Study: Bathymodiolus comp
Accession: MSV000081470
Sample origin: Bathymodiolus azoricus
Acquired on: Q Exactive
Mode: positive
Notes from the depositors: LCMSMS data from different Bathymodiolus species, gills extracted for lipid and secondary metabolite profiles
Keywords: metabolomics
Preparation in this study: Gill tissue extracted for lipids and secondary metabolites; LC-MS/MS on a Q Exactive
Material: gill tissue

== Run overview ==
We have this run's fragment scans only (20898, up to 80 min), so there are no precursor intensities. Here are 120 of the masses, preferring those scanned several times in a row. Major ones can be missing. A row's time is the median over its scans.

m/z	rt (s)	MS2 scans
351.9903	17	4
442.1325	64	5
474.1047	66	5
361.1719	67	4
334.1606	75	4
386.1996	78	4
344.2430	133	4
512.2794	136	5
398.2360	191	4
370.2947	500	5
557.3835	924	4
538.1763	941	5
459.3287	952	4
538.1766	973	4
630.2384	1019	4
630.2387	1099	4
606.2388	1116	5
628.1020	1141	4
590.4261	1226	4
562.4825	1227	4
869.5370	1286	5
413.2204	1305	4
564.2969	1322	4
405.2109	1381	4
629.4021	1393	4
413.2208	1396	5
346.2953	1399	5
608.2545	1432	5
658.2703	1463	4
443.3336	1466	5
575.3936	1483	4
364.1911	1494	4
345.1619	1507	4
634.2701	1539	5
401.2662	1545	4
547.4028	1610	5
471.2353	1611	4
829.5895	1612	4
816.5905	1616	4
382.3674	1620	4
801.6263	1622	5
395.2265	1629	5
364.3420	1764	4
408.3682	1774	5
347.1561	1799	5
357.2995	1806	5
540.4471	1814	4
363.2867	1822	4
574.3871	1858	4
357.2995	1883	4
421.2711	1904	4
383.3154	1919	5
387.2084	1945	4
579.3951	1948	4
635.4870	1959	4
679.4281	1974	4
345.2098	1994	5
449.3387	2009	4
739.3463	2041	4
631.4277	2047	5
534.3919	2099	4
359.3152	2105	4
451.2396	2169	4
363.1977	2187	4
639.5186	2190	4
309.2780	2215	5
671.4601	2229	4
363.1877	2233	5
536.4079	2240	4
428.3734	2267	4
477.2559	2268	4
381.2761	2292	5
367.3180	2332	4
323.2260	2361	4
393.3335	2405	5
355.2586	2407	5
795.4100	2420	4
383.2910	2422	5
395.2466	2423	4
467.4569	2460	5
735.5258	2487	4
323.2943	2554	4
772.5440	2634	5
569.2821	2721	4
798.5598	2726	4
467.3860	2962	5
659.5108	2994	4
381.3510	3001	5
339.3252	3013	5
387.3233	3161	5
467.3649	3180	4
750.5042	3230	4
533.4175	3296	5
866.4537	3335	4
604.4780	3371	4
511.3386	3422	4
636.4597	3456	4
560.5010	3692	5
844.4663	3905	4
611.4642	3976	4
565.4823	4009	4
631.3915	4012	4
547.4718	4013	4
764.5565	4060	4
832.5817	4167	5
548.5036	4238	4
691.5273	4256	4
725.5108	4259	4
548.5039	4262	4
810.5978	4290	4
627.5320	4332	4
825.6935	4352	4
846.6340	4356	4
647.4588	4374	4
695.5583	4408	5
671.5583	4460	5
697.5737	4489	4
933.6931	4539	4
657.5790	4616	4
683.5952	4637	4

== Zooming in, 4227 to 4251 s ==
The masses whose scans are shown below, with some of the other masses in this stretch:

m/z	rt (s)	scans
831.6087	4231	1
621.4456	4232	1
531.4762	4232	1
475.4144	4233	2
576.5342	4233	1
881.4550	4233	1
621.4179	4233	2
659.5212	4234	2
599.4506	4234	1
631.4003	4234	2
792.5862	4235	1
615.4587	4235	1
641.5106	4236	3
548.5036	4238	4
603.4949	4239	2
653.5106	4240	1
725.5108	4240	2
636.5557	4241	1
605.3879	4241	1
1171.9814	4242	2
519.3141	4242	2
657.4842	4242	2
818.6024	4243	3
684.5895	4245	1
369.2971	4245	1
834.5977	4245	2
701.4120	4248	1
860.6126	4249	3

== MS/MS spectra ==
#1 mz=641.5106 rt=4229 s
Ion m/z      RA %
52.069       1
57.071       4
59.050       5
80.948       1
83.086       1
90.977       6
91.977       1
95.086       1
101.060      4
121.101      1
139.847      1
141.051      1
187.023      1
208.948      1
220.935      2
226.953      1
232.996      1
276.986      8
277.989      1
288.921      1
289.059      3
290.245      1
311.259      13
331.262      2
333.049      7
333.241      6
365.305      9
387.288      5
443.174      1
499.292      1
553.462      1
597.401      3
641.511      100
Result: Fragments with one fitting formula: 101.060 C5H9O2+, 95.086 C7H11+, 83.086 C6H11+, 59.050 C3H7O+, 57.071 C4H9+. Formula: undetermined. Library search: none.

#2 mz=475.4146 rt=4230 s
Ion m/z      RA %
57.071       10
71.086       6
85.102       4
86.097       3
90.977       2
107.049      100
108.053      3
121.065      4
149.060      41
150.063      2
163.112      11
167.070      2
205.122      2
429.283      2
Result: [M+H]+ of C31H54O3; a weak lead is octadecyl 3-(3-tert-butyl-4-hydroxyphenyl)propanoate, CCCCCCCCCCCCCCCCCCOC(=O)CCc1ccc(O)c(C(C)(C)C)c1 or something close to it. Class: Fatty Acyls.
Structure candidates for C31H54O3 [M+H]+, most likely first: octadecyl 3-(3-tert-butyl-4-hydroxyphenyl)propanoate, CCCCCCCCCCCCCCCCCCOC(=O)CCc1ccc(O)c(C(C)(C)C)c1 (17%); tetradecyl 3-(3,5-ditert-butyl-4-hydroxyphenyl)propanoate, CCCCCCCCCCCCCCOC(=O)CCc1cc(C(C)(C)C)c(O)c(C(C)(C)C)c1 (5%); something else (78%)

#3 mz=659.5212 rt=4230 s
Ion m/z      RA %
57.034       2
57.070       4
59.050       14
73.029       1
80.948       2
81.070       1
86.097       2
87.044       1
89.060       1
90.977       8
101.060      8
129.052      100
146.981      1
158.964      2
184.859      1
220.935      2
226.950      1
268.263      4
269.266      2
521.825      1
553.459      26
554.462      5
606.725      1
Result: Fragments with one fitting formula: 101.060 C5H9O2+, 59.050 C3H7O+. Formula: undetermined. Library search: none.

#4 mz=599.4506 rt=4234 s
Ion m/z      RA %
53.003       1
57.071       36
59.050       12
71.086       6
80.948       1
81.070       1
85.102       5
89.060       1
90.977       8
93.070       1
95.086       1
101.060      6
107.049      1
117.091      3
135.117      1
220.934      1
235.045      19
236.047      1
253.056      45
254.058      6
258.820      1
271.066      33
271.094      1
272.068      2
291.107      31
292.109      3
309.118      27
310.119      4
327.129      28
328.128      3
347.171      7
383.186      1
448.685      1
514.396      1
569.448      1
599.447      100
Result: Fragments with one fitting formula: 101.060 C5H9O2+, 85.102 C6H13+, 71.086 C5H11+, 59.050 C3H7O+, 57.071 C4H9+. Formula: undetermined. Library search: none.

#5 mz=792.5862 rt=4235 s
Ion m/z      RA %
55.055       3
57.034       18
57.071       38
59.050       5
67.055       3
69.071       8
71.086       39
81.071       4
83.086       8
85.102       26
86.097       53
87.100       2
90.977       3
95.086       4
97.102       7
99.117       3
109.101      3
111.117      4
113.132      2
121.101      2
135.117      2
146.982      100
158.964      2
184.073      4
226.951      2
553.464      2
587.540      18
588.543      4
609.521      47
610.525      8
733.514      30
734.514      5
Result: Mass differences fit C3H9N to 733.514. Fragments with one fitting formula: 86.097 C5H12N+, 85.102 C6H13+, 71.086 C5H11+, 57.071 C4H9+, 57.034 C3H5O+. Formula: undetermined. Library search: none.

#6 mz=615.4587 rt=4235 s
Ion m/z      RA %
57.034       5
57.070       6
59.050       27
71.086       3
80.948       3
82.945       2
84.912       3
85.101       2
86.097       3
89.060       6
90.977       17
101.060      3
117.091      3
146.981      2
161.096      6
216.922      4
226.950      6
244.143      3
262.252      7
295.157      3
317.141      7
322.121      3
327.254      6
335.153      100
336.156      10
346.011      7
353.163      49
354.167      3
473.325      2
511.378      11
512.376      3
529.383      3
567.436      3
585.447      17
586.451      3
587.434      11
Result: Fragments with one fitting formula: 89.060 C4H9O2+, 59.050 C3H7O+, 57.070 C4H9+, 57.034 C3H5O+. Formula: undetermined. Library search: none.

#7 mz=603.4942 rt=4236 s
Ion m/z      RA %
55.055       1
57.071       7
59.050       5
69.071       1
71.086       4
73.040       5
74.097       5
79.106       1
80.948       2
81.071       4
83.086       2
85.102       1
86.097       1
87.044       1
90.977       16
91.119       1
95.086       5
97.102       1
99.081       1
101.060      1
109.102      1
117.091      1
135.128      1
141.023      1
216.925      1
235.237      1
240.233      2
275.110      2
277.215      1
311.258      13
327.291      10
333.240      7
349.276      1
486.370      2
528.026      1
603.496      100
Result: Fragments with one fitting formula: 95.086 C7H11+, 74.097 C4H12N+, 73.040 C2H5N2O+, 59.050 C3H7O+, 57.071 C4H9+. Formula: undetermined. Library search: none.

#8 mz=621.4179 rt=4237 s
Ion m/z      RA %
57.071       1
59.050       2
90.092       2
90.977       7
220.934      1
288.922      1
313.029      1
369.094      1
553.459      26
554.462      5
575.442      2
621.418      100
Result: Fragments with one fitting formula: 90.092 C4H12NO+, 59.050 C3H7O+. Formula: undetermined. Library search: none.

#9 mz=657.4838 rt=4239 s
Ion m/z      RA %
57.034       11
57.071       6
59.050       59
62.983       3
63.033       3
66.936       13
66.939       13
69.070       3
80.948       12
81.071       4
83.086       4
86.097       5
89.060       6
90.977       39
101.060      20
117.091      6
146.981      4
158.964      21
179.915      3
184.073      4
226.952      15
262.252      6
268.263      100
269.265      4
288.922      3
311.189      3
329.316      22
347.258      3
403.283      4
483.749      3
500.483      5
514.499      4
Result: Best ion formula, uncertain: C39H70KO5+. This ion alone may not settle the call. Some main peaks are unassigned, so the spectrum may be mixed.

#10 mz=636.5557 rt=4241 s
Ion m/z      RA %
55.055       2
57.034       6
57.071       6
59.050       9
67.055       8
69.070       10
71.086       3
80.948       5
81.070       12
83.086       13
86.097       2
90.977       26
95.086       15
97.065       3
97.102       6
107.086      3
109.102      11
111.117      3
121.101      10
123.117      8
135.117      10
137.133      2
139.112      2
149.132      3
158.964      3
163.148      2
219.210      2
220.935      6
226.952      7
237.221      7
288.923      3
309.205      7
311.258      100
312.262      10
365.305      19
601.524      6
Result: Fragments are those of a diacylglycerol. Mass fits DG 16:1_20:2, C39H70O5, as [M+NH4]+. Double-bond positions are not determined.

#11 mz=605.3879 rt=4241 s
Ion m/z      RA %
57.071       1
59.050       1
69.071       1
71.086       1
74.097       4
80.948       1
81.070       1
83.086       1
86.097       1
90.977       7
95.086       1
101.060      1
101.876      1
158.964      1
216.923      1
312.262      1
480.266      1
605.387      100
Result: Fragments with one fitting formula: 95.086 C7H11+, 81.070 C6H9+, 74.097 C4H12N+, 59.050 C3H7O+, 57.071 C4H9+. Formula: undetermined. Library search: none.

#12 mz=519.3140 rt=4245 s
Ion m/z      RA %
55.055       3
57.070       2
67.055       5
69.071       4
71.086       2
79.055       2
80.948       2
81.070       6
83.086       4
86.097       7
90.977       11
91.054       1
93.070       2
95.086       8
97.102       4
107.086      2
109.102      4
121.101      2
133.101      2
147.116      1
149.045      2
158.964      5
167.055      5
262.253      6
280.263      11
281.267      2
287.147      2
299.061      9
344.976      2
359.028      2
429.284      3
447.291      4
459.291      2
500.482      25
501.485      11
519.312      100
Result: Fragments with one fitting formula: 95.086 C7H11+, 86.097 C5H12N+, 81.070 C6H9+, 69.071 C5H9+, 67.055 C5H7+. Commonly read as 86.097 (leucine or isoleucine immonium), though other structures fit. Formula: undetermined. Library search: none.

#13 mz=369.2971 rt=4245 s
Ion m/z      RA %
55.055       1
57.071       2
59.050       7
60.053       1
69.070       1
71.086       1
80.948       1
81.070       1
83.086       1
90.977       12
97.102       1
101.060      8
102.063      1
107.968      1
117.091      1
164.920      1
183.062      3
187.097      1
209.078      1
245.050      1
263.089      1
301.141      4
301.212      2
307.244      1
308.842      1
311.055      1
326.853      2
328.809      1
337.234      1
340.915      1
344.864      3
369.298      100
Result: Fragments with one fitting formula: 101.060 C5H9O2+, 81.070 C6H9+, 69.070 C5H9+, 59.050 C3H7O+, 57.071 C4H9+. Formula: undetermined. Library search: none.

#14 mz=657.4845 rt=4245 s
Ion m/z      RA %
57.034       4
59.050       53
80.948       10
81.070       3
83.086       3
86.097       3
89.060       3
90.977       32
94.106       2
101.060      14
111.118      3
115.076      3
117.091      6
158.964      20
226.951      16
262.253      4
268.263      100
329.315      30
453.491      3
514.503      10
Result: Ion formula C39H70KO5+; adduct and structure open. This ion alone may not settle the call. Some main peaks are unassigned, so the spectrum may be mixed.

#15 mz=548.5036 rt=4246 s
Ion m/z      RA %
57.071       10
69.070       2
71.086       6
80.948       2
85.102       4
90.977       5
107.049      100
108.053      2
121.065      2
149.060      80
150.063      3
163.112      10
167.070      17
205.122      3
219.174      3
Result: [M+NH4]+ of C35H62O3; probably Irganox 1076, CCCCCCCCCCCCCCCCCCOC(=O)CCc1cc(C(C)(C)C)c(O)c(C(C)(C)C)c1 or a near isomer. Class: Fatty Acyls.

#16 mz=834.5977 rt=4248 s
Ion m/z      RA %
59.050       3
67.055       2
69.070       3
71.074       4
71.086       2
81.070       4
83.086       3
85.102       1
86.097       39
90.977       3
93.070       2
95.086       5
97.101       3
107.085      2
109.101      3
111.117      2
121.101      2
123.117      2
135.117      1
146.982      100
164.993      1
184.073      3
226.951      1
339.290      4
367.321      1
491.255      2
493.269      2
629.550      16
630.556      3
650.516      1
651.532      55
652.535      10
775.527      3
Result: C46H86NNaO8P+; most likely C46H86NO8P as [M+Na]+. No structure assigned. Class: Glycerophospholipids.

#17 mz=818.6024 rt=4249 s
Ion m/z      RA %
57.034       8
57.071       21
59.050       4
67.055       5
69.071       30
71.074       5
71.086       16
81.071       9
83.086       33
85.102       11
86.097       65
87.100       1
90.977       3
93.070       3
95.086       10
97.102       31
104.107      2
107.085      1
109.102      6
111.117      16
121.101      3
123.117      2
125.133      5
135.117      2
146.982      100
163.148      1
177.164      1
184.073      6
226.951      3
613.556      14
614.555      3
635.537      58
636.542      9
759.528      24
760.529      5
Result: Probably PC O-38:4, C46H86NO7P, as [M+Na]+.

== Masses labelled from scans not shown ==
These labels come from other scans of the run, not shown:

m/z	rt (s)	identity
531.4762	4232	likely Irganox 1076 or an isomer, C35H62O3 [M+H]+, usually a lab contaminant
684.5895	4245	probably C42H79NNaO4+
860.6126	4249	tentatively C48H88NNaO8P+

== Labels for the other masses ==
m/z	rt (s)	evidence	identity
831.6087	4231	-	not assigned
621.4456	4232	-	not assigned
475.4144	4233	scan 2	tentatively octadecyl 3-(3-tert-butyl-4-hydroxyphenyl)propanoate or an isomer, C31H54O3 [M+H]+, usually a lab contaminant
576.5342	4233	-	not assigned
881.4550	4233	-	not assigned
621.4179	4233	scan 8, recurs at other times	not assigned (perhaps background, or a peak's tail)
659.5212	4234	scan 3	not assigned
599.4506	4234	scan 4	not assigned
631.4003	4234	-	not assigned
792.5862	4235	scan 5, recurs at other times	not assigned (perhaps background, or a peak's tail)
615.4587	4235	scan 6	not assigned
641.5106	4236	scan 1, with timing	probably [M+Na]+ of the molecule that gives 636.5557 (DG 16:1_20:2)
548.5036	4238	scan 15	likely Irganox 1076 or an isomer, C35H62O3 [M+NH4]+, usually a lab contaminant
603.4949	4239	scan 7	not assigned
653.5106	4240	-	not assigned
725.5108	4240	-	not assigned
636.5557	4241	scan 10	DG 16:1_20:2, C39H70O5 [M+NH4]+
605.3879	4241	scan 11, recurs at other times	not assigned (perhaps background, or a peak's tail)
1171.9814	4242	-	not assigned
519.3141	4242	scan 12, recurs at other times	not assigned (perhaps background, or a peak's tail)
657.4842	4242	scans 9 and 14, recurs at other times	tentatively C39H70KO5+ (the spectrum may be mixed) (perhaps background, or a peak's tail)
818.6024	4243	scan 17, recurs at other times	likely PC O-38:4, C46H86NO7P [M+Na]+ (perhaps background, or a peak's tail)
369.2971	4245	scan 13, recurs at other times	not assigned (perhaps background, or a peak's tail)
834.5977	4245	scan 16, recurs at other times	probably C46H86NO8P [M+Na]+ (perhaps background, or a peak's tail)
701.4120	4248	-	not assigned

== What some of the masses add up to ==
- At 4241 s, 2 masses probably come from one molecule, DG 16:1_20:2 (C39H70O5): 636.5557 [M+NH4]+ and 641.5106 [M+Na]+.